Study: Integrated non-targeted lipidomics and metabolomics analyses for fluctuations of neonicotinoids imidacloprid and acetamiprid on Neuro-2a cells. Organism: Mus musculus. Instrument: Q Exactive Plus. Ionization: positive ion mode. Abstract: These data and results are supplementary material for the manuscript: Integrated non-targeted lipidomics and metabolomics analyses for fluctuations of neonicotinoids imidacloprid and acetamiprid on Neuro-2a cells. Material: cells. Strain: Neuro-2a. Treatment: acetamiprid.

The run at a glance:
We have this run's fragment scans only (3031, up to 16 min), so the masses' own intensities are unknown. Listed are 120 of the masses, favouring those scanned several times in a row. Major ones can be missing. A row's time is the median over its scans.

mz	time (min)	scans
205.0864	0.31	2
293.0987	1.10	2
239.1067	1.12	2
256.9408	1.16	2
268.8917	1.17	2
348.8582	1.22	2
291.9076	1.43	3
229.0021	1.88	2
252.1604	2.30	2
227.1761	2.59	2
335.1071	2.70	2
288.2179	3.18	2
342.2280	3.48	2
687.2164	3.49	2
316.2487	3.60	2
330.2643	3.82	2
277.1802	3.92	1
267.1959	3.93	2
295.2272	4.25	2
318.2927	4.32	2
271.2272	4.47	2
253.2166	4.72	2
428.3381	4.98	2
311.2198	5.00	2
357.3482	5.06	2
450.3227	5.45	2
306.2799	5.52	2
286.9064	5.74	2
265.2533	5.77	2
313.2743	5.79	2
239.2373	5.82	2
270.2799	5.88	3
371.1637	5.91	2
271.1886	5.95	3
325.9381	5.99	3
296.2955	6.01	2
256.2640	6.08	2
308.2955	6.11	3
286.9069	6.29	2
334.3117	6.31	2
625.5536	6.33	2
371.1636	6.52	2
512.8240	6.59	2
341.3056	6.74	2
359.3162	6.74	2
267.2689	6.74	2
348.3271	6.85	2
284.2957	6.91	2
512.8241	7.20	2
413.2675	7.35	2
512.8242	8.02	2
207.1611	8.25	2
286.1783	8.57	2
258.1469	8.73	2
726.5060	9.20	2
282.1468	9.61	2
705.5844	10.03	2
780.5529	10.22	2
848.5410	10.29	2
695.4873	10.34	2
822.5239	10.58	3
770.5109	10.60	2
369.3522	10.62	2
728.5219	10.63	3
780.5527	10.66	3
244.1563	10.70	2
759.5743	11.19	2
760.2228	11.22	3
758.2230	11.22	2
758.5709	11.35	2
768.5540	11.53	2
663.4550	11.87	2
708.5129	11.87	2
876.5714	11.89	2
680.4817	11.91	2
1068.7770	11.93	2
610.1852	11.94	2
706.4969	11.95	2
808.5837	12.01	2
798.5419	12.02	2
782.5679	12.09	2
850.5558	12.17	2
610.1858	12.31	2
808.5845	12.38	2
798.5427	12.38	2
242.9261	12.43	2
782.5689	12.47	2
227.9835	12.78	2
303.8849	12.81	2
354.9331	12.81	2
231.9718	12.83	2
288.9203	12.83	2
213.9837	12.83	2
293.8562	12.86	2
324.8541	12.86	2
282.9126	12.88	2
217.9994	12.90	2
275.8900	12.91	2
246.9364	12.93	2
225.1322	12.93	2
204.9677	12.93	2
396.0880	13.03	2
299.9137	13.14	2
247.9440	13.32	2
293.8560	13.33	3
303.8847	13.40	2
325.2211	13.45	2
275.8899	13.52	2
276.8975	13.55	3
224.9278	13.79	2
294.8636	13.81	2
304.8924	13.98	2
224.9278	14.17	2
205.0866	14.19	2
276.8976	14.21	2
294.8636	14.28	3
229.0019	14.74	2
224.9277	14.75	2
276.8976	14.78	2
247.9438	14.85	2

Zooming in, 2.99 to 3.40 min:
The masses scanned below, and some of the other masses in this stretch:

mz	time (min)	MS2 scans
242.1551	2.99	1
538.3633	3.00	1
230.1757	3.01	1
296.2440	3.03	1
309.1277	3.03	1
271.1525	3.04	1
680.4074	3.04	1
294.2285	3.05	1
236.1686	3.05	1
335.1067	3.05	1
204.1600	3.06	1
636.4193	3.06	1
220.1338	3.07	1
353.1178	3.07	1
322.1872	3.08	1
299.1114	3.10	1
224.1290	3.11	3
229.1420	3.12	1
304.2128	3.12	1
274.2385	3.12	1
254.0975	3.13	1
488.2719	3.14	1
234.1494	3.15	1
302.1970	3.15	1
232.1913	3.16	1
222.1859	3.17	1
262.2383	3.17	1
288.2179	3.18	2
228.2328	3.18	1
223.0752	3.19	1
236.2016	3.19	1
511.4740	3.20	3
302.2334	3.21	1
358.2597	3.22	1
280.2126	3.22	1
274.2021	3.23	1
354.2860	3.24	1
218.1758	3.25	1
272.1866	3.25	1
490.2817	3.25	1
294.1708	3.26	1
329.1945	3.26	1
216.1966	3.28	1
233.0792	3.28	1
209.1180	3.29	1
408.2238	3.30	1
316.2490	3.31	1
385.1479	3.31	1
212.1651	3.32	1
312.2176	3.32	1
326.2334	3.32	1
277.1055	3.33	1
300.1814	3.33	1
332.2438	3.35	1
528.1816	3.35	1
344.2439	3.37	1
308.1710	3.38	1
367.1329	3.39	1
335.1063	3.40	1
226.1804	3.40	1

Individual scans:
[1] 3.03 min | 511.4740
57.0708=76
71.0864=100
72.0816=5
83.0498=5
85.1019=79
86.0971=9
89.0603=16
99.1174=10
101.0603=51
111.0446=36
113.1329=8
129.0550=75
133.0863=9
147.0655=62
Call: Composition C32H63O4+; not identified further. Likely class: Fatty Acyls.
Peak formulas, by exact mass:
m/z 147.0655 C6H11O4+
m/z 129.0550 C6H9O3+
m/z 113.1329 C8H17+
m/z 111.0446 C6H7O2+
m/z 101.0603 C5H9O2+
m/z 99.1174 C7H15+
m/z 85.1019 C6H13+
m/z 83.0498 C5H7O+
m/z 71.0864 C5H11+
m/z 57.0708 C4H9+

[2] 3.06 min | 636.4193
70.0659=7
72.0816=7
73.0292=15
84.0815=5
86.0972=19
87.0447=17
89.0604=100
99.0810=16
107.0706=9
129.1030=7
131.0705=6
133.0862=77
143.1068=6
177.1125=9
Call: Tentative composition C28H62NO14+. Likely class: Organooxygen compounds.
Possible structures for C28H58O14 [M+NH4]+ (probability):
OCCOCCOCCOCCOCCOCCOCCCCOCCOCCOCCOCCOCCOCCO (in silico): 10%
CCOCCOCCOCCOCCOCCOCCOCCOCCOCCOCCOCCOCCOCCO: 4%
other: 86%
Peak formulas, by exact mass:
m/z 177.1125 C8H17O4+
m/z 143.1068 C8H15O2+
m/z 133.0862 C6H13O3+
m/z 131.0705 C6H11O3+
m/z 107.0706 C4H11O3+
m/z 99.0810 C6H11O+
m/z 89.0604 C4H9O2+
m/z 87.0447 C4H7O2+
m/z 73.0292 C3H5O2+

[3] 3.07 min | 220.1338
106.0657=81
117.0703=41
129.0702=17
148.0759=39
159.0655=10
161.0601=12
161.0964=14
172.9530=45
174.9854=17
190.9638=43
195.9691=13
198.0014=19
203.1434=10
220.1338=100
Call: Ion C13H18NO2+, likely [M+H]+ of C13H17NO2; structure open.
Peak formulas, by exact mass:
m/z 220.1338 C13H18NO2+ (precursor)
m/z 161.0964 C11H13O+ loss of C2H5NO
m/z 161.0601 C10H9O2+ loss of C3H9N
m/z 148.0759 C9H10NO+ loss of C4H8O
m/z 129.0702 C10H9+ loss of C3H9NO2
m/z 117.0703 C9H9+ loss of C4H9NO2
m/z 106.0657 C7H8N+ loss of C6H10O2

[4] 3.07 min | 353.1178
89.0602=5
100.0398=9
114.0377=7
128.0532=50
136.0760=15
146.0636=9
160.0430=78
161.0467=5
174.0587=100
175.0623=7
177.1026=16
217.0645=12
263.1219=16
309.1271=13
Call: Tentatively Benzylpenicilloic acid, CC1(C)SC(C(NC(=O)Cc2ccccc2)C(=O)O)NC1C(=O)O (C16H20N2O5S, [M+H]+). Likely class: Carboxylic acids and derivatives.
Possible structures for C16H20N2O5S [M+H]+ (probability):
Benzylpenicilloic acid, CC1(C)SC(C(NC(=O)Cc2ccccc2)C(=O)O)NC1C(=O)O: 68%
CC1(C)C(C(=O)O)N2C(=O)C(NC(=O)Cc3ccccc3)C2[SH]1O: 7%
other: 25%
Peak formulas, by exact mass:
m/z 309.1271 C15H21N2O3S+ loss of CO2
m/z 263.1219 C14H19N2OS+ loss of C2H2O4
m/z 217.0645 C8H13N2O3S+ loss of C8H8O2
m/z 177.1026 C10H13N2O+ loss of C6H8O4S
m/z 174.0587 C7H12NO2S+ loss of C9H9NO3
m/z 160.0430 C6H10NO2S+ loss of C10H11NO3
m/z 146.0636 C6H12NOS+
m/z 136.0760 C8H10NO+
m/z 128.0532 C6H10NS+
m/z 114.0377 C5H8NS+
m/z 100.0398 C4H6NO2+
m/z 89.0602 C4H9O2+

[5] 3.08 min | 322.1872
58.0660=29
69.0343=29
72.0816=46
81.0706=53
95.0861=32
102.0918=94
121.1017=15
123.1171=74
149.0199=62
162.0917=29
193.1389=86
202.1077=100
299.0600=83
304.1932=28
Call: Tentative composition C14H28NO7+. The call may need more than this one scan.
Peak formulas, by exact mass:
m/z 202.1077 C9H16NO4+ loss of C5H12O3
m/z 162.0917 C10H12NO+
m/z 123.1171 C9H15+ loss of C5H13NO7
m/z 121.1017 C9H13+
m/z 95.0861 C7H11+
m/z 81.0706 C6H9+
m/z 69.0343 C4H5O+

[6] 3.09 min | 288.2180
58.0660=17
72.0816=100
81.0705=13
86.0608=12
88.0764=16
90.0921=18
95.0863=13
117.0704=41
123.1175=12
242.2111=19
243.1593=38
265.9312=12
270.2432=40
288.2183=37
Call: Tentative composition C15H30NO4+.
Peak formulas, by exact mass:
m/z 288.2183 C15H30NO4+ (precursor)
m/z 243.1593 C13H23O4+ loss of C2H7N
m/z 123.1175 C9H15+ loss of C6H15NO4
m/z 117.0704 C9H9+
m/z 95.0863 C7H11+ loss of C8H19NO4
m/z 90.0921 C4H12NO+ loss of C11H18O3
m/z 88.0764 C4H10NO+
m/z 86.0608 C4H8NO+
m/z 81.0705 C6H9+
m/z 72.0816 C4H10N+
m/z 58.0660 C3H8N+

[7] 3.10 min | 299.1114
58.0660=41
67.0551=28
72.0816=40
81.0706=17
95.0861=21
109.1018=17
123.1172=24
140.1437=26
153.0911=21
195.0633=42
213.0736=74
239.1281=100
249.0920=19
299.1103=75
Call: By mass alone: 123.1172 C9H15+, 109.1018 C8H13+, 95.0861 C7H11+, 81.0706 C6H9+, 72.0816 C4H10N+, 67.0551 C5H7+, 58.0660 C3H8N+.

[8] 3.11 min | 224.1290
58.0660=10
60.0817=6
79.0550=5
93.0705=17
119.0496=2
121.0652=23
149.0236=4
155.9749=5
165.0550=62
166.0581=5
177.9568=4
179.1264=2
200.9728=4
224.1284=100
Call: Composition C12H18NO3+; not identified further.
Peak formulas, by exact mass:
m/z 224.1284 C12H18NO3+ (precursor)
m/z 165.0550 C9H9O3+ loss of C3H9N
m/z 121.0652 C8H9O+ loss of C4H9NO2
m/z 93.0705 C7H9+ loss of C5H9NO3
m/z 79.0550 C6H7+ loss of C6H11NO3
m/z 60.0817 C3H10N+ loss of C9H8O3
m/z 58.0660 C3H8N+ loss of C9H10O3

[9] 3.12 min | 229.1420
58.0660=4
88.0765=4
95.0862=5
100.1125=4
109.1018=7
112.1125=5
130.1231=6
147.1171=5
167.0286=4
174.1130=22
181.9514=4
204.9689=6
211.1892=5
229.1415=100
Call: By mass alone: 112.1125 C7H14N+, 100.1125 C6H14N+, 58.0660 C3H8N+.

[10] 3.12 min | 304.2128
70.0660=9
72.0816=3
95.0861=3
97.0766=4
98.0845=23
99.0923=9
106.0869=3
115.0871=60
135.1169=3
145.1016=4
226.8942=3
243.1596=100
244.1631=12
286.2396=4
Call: By mass alone: 115.0871 C5H11N2O+, 99.0923 C5H11N2+, 70.0660 C4H8N+.

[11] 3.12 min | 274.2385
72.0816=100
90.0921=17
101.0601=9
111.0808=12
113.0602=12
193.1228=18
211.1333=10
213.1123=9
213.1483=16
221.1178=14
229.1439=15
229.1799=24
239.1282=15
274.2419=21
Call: Tentative composition C15H32NO3+.
Peak formulas, by exact mass:
m/z 274.2419 C15H32NO3+ (precursor)
m/z 113.0602 C6H9O2+
m/z 111.0808 C7H11O+
m/z 101.0601 C5H9O2+ loss of C10H23NO
m/z 90.0921 C4H12NO+ loss of C11H20O2
m/z 72.0816 C4H10N+

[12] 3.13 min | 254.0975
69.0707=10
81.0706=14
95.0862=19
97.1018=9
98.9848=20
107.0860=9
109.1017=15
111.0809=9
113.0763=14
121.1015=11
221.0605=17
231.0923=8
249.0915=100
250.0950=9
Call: By mass alone: 121.1015 C9H13+, 111.0809 C7H11O+, 109.1017 C8H13+, 107.0860 C8H11+, 97.1018 C7H13+, 95.0862 C7H11+, 81.0706 C6H9+, 69.0707 C5H9+.

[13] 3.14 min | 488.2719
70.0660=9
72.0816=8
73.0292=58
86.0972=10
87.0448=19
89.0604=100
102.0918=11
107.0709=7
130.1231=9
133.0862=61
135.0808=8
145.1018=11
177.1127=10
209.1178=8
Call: Ranked ion formulas (unconfirmed): C20H42NO12+ 0.65. Assuming C20H42NO12+: fragment formulas: 209.1178 C12H17O3+, 177.1127 C8H17O4+, 145.1018 C11H13+, 135.0808 C9H11O+, 133.0862 C6H13O3+, 107.0709 C4H11O3+, 89.0604 C4H9O2+, 87.0448 C4H7O2+, 73.0292 C3H5O2+.

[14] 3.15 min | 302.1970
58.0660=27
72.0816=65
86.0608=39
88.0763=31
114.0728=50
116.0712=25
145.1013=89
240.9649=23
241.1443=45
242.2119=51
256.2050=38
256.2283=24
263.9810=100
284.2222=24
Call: Tentative composition C15H28NO5+. The call may need more than this one scan.
Possible structures for C15H27NO5 [M+H]+ (probability):
CC1(C)CC(OC(=O)CCC(=O)O)CC(C)(C)N1CCO: 34%
CC1(C)CC(O)CC(C)(C)N1CCOC(=O)CCC(=O)O: 3%
other: 63%
Peak formulas, by exact mass:
m/z 241.1443 C13H21O4+ loss of C2H7NO
m/z 145.1013 C11H13+
m/z 116.0712 C5H10NO2+ loss of C10H18O3
m/z 88.0763 C4H10NO+
m/z 86.0608 C4H8NO+
m/z 72.0816 C4H10N+
m/z 58.0660 C3H8N+

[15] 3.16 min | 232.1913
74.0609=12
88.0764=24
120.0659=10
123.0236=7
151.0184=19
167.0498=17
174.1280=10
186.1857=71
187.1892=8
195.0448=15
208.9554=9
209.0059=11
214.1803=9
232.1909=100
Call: Ion C12H26NO3+, likely [M+H]+ of C12H25NO3; structure open. Likely class: Carboxylic acids and derivatives.
Possible structures for C12H25NO3 [M+H]+ (probability):
3-hydroxy-2-(nonylamino)propanoic acid, CCCCCCCCCNC(CO)C(=O)O: 10%
CCCCCCCCN(CCO)CC(=O)O (in silico): 4%
other: 86%
Peak formulas, by exact mass:
m/z 232.1909 C12H26NO3+ (precursor)
m/z 214.1803 C12H24NO2+ loss of H2O
m/z 186.1857 C11H24NO+ loss of CH2O2
m/z 120.0659 C4H10NO3+ loss of C8H16
m/z 88.0764 C4H10NO+ loss of C8H16O2
m/z 74.0609 C3H8NO+ loss of C9H18O2

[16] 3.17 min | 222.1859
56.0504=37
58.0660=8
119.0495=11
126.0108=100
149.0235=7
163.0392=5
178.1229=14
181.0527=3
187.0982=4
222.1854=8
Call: Tentative composition C14H24NO+. Much of the strong signal is not assigned to this ion.

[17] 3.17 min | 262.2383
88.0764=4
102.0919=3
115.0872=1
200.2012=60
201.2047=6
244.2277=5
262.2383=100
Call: Tentatively 2-[2-(2-hydroxyethoxy)ethyl-octylamino]ethanol, CCCCCCCCN(CCO)CCOCCO (C14H31NO3, [M+H]+). Likely class: Organonitrogen compounds.
Possible structures for C14H31NO3 [M+H]+ (probability):
2-[2-(2-hydroxyethoxy)ethyl-octylamino]ethanol, CCCCCCCCN(CCO)CCOCCO: 69%
other: 31%
Peak formulas, by exact mass:
m/z 262.2383 C14H32NO3+ (precursor)
m/z 244.2277 C14H30NO2+ loss of H2O
m/z 200.2012 C12H26NO+ loss of C2H6O2
m/z 102.0919 C5H12NO+ loss of C9H20O2
m/z 88.0764 C4H10NO+ loss of C10H22O2

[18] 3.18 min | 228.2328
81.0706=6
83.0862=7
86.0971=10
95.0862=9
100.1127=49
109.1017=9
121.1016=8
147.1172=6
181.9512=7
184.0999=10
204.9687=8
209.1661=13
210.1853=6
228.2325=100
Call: Tentative composition C14H30NO+.
Peak formulas, by exact mass:
m/z 228.2325 C14H30NO+ (precursor)
m/z 121.1016 C9H13+
m/z 109.1017 C8H13+
m/z 100.1127 C6H14N+ loss of C8H16O
m/z 95.0862 C7H11+
m/z 86.0971 C5H12N+ loss of C9H18O
m/z 83.0862 C6H11+ loss of C8H19NO
m/z 81.0706 C6H9+

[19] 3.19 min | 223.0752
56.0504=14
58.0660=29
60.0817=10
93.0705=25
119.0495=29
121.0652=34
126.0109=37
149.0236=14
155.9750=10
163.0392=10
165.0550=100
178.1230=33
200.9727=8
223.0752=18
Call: By mass alone: 121.0652 C8H9O+, 93.0705 C7H9+, 60.0817 C3H10N+, 58.0660 C3H8N+, 56.0504 C3H6N+.

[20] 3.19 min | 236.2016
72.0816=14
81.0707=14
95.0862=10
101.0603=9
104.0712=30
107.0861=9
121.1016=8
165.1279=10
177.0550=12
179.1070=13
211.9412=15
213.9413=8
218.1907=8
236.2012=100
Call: Tentative composition C15H26NO+. The call may need more than this one scan.
Peak formulas, by exact mass:
m/z 236.2012 C15H26NO+ (precursor)
m/z 218.1907 C15H24N+ loss of H2O
m/z 165.1279 C11H17O+ loss of C4H9N
m/z 121.1016 C9H13+ loss of C6H13NO
m/z 107.0861 C8H11+ loss of C7H15NO
m/z 95.0862 C7H11+ loss of C8H15NO
m/z 81.0707 C6H9+ loss of C9H17NO

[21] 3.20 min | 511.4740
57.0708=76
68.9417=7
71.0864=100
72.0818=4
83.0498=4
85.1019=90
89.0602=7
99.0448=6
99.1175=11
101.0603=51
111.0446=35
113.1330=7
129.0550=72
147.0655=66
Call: Composition C32H63O4+; not identified further. Likely class: Fatty Acyls.
Peak formulas, by exact mass:
m/z 147.0655 C6H11O4+
m/z 129.0550 C6H9O3+
m/z 113.1330 C8H17+
m/z 111.0446 C6H7O2+
m/z 101.0603 C5H9O2+
m/z 99.1175 C7H15+
m/z 99.0448 C5H7O2+
m/z 85.1019 C6H13+
m/z 83.0498 C5H7O+
m/z 71.0864 C5H11+
m/z 57.0708 C4H9+

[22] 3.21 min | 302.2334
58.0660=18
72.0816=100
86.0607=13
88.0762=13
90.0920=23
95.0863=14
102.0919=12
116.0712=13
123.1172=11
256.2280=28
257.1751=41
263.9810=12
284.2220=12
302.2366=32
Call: Tentative composition C16H32NO4+.
Peak formulas, by exact mass:
m/z 302.2366 C16H32NO4+ (precursor)
m/z 257.1751 C14H25O4+ loss of C2H7N
m/z 256.2280 C15H30NO2+ loss of CH2O2
m/z 123.1172 C9H15+ loss of C7H17NO4
m/z 116.0712 C5H10NO2+ loss of C11H22O2
m/z 102.0919 C5H12NO+
m/z 95.0863 C7H11+
m/z 90.0920 C4H12NO+
m/z 88.0762 C4H10NO+
m/z 86.0607 C4H8NO+
m/z 72.0816 C4H10N+
m/z 58.0660 C3H8N+

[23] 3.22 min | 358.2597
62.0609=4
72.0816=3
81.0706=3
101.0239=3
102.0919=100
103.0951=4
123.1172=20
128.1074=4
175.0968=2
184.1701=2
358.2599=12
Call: Tentative composition C19H36NO5+.
Possible structures for C19H35NO5 [M+H]+ (probability):
CCCCOC(=O)CCC(=O)OC1CC(C)(C)N(CCO)C(C)(C)C1 (in silico): 12%
other: 88%
Peak formulas, by exact mass:
m/z 358.2599 C19H36NO5+ (precursor)
m/z 128.1074 C7H14NO+
m/z 123.1172 C9H15+
m/z 102.0919 C5H12NO+

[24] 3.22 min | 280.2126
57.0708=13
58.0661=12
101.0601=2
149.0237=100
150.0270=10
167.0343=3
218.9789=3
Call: By mass alone: 58.0661 C3H8N+, 57.0708 C4H9+.

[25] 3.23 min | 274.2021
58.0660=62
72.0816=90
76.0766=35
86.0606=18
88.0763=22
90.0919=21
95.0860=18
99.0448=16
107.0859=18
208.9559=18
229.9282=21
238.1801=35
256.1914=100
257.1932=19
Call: Tentative composition C14H28NO4+.
Peak formulas, by exact mass:
m/z 256.1914 C14H26NO3+ loss of H2O
m/z 107.0859 C8H11+
m/z 99.0448 C5H7O2+ loss of C9H21NO2
m/z 95.0860 C7H11+ loss of C7H17NO4
m/z 90.0919 C4H12NO+ loss of C10H16O3
m/z 88.0763 C4H10NO+ loss of C10H18O3
m/z 86.0606 C4H8NO+ loss of C10H20O3
m/z 76.0766 C3H10NO+ loss of C11H18O3
m/z 72.0816 C4H10N+
m/z 58.0660 C3H8N+

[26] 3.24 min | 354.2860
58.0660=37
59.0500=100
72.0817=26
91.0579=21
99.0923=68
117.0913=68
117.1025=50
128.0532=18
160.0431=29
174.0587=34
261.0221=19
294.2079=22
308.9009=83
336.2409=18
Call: Tentative composition C17H40NO6+. The call may need more than this one scan.

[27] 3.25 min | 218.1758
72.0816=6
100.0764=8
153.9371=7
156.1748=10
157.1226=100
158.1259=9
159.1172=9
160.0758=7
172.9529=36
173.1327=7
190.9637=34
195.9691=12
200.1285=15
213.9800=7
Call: Tentative composition C11H24NO3+.
Peak formulas, by exact mass:
m/z 157.1226 C9H17O2+ loss of C2H7NO
m/z 156.1748 C10H22N+ loss of CH2O3

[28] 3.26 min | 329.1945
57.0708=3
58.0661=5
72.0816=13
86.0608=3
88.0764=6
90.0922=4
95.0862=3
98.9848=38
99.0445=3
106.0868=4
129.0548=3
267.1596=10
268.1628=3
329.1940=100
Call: By mass alone: 106.0868 C4H12NO2+, 99.0445 C5H7O2+, 95.0862 C7H11+, 90.0922 C4H12NO+, 88.0764 C4H10NO+, 86.0608 C4H8NO+, 72.0816 C4H10N+.

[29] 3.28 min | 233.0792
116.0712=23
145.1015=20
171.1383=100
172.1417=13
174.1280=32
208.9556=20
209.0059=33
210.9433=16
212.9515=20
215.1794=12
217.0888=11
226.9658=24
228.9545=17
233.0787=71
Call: Tentative composition C11H14NaO4+. The call may need more than this one scan. Much of the strong signal is not assigned to this ion.

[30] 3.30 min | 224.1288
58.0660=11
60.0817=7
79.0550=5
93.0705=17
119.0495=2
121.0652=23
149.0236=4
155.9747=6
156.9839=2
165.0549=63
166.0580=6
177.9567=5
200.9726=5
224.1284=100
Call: Composition C12H18NO3+; not identified further.
Peak formulas, by exact mass:
m/z 224.1284 C12H18NO3+ (precursor)
m/z 165.0549 C9H9O3+ loss of C3H9N
m/z 121.0652 C8H9O+ loss of C4H9NO2
m/z 93.0705 C7H9+ loss of C5H9NO3
m/z 79.0550 C6H7+ loss of C6H11NO3
m/z 60.0817 C3H10N+ loss of C9H8O3
m/z 58.0660 C3H8N+ loss of C9H10O3

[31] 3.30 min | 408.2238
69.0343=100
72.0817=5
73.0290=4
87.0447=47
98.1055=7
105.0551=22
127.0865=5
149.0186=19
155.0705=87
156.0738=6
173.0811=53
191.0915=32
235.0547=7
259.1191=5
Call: Ion C18H34NO9+, likely [M+NH4]+ of C18H30O9; structure open. Likely class: Carboxylic acids and derivatives.
Possible structures for C18H30O9 [M+NH4]+ (probability):
CCOC(=O)CC(C)OC(=O)CC(C)OC(=O)CC(C)OC(=O)CC(C)O (in silico): 21%
other: 79%
Peak formulas, by exact mass:
m/z 259.1191 C12H19O6+ loss of C6H15NO3
m/z 191.0915 C8H15O5+
m/z 173.0811 C8H13O4+
m/z 155.0705 C8H11O3+
m/z 105.0551 C4H9O3+
m/z 87.0447 C4H7O2+
m/z 73.0290 C3H5O2+
m/z 69.0343 C4H5O+

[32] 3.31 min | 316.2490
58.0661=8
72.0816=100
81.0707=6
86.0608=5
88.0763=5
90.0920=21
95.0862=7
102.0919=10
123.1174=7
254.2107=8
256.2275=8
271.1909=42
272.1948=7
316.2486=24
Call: Composition C17H34NO4+; not identified further.
Peak formulas, by exact mass:
m/z 316.2486 C17H34NO4+ (precursor)
m/z 271.1909 C15H27O4+ loss of C2H7N
m/z 256.2275 C15H30NO2+ loss of C2H4O2
m/z 123.1174 C9H15+ loss of C8H19NO4
m/z 102.0919 C5H12NO+
m/z 95.0862 C7H11+
m/z 90.0920 C4H12NO+
m/z 88.0763 C4H10NO+
m/z 86.0608 C4H8NO+
m/z 81.0707 C6H9+
m/z 72.0816 C4H10N+
m/z 58.0661 C3H8N+

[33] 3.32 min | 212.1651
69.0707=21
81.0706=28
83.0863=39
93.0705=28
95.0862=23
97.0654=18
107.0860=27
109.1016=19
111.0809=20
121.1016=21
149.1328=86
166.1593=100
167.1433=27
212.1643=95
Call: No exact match. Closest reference: Dodecanedioic acid, O=C(O)CCCCCCCCCCC(=O)O ([M+H-H2O]+ 213.1485), shifted by -0.9840 (+HN -O). That gives C12H22NO2+. The scaffold is a hypothesis.
Peak formulas, by exact mass:
m/z 212.1643 C12H22NO2+ (precursor)
m/z 167.1433 C11H19O+ loss of CH3NO
m/z 166.1593 C11H20N+ loss of CH2O2
m/z 149.1328 C11H17+ loss of CH5NO2
m/z 121.1016 C9H13+ loss of C3H9NO2
m/z 111.0809 C7H11O+ loss of C5H11NO
m/z 109.1016 C8H13+ loss of C4H9NO2
m/z 107.0860 C8H11+ loss of C4H11NO2
m/z 97.0654 C6H9O+ loss of C6H13NO
m/z 95.0862 C7H11+ loss of C5H11NO2
m/z 93.0705 C7H9+ loss of C5H13NO2
m/z 83.0863 C6H11+ loss of C6H11NO2
m/z 81.0706 C6H9+ loss of C6H13NO2
m/z 69.0707 C5H9+ loss of C7H13NO2

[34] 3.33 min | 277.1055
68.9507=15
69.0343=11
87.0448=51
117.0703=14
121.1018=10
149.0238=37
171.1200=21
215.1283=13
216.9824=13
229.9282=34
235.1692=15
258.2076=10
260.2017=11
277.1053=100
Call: By mass alone: 121.1018 C9H13+, 117.0703 C9H9+, 87.0448 C4H7O2+, 69.0343 C4H5O+.

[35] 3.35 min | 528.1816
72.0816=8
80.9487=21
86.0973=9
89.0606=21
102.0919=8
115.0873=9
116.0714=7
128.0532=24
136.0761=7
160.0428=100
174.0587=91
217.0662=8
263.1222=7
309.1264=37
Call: Ion C26H30N3O7S+, likely [M+H]+ of C26H29N3O7S; structure open.
Possible structures for C26H29N3O7S [M+H]+ (probability):
CC1(C)SC(C(NC(=O)Cc2ccccc2)C(=O)O)N(C(=O)CNC(=O)Cc2ccccc2)C1C(=O)O: 49%
other: 51%
Peak formulas, by exact mass:
m/z 263.1222 C14H19N2OS+
m/z 174.0587 C7H12NO2S+
m/z 160.0428 C6H10NO2S+
m/z 136.0761 C8H10NO+
m/z 128.0532 C6H10NS+
m/z 116.0714 C5H10NO2+
m/z 115.0873 C5H11N2O+
m/z 102.0919 C5H12NO+
m/z 86.0973 C5H12N+
m/z 72.0816 C4H10N+

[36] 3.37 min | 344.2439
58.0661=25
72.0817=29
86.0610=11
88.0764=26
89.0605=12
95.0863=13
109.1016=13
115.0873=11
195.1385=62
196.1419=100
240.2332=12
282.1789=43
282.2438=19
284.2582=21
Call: Tentative composition C18H34NO5+.
Peak formulas, by exact mass:
m/z 282.2438 C17H32NO2+ loss of CH2O3
m/z 240.2332 C15H30NO+ loss of C3H4O4
m/z 195.1385 C12H19O2+ loss of C6H15NO3
m/z 109.1016 C8H13+
m/z 95.0863 C7H11+

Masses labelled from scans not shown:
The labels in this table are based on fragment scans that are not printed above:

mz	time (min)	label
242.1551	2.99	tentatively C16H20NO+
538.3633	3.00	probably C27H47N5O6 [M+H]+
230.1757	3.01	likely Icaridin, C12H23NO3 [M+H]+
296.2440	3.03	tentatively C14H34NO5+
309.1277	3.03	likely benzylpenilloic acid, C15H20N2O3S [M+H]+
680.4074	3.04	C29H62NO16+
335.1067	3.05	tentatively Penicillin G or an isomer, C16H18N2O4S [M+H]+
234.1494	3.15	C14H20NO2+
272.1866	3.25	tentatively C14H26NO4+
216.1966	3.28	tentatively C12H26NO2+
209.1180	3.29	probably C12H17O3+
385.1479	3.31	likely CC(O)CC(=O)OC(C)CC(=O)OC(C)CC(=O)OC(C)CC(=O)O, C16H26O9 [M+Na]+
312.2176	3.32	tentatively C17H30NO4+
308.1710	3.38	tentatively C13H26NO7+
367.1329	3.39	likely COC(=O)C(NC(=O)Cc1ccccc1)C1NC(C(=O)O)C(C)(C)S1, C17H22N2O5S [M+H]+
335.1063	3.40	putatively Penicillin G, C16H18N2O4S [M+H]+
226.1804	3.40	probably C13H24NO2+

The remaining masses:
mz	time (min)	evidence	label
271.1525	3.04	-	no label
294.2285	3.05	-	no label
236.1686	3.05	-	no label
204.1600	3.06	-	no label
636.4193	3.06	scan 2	tentatively C28H62NO14+
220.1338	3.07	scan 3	probably C13H17NO2 [M+H]+
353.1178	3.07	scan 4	tentatively Benzylpenicilloic acid, C16H20N2O5S [M+H]+
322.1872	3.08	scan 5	tentatively C14H28NO7+
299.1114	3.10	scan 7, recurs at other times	no label (perhaps background, or a peak's tail)
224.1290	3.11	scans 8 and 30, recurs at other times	C12H18NO3+ (perhaps background, or a peak's tail)
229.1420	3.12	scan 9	no label
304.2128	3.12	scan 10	no label
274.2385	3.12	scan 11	tentatively C15H32NO3+
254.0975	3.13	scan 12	no label
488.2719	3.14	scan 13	no label
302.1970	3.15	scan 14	tentatively C15H28NO5+
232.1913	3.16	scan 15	probably C12H25NO3 [M+H]+
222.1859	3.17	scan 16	tentatively C14H24NO+ (the spectrum may be mixed)
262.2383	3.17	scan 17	tentatively 2-[2-(2-hydroxyethoxy)ethyl-octylamino]ethanol, C14H31NO3 [M+H]+, usually a lab contaminant
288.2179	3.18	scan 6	tentatively C15H30NO4+
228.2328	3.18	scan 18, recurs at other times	tentatively C14H30NO+ (perhaps background, or a peak's tail)
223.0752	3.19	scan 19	no label
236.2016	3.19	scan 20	tentatively C15H26NO+
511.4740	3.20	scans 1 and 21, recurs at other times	C32H63O4+ (perhaps background, or a peak's tail)
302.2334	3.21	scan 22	tentatively C16H32NO4+
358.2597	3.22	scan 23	tentatively C19H36NO5+
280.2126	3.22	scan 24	no label
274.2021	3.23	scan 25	tentatively C14H28NO4+
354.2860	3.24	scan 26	tentatively C17H40NO6+
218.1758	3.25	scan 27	tentatively C11H24NO3+
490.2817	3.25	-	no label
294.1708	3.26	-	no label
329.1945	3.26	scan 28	no label
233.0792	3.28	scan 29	tentatively C11H14NaO4+ (the spectrum may be mixed)
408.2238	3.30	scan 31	probably C18H30O9 [M+NH4]+
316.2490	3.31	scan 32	C17H34NO4+
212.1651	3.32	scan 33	C12H22NO2+
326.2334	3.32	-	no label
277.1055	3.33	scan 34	no label
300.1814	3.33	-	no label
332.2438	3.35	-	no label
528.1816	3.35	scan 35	probably C26H29N3O7S [M+H]+
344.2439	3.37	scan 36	tentatively C18H34NO5+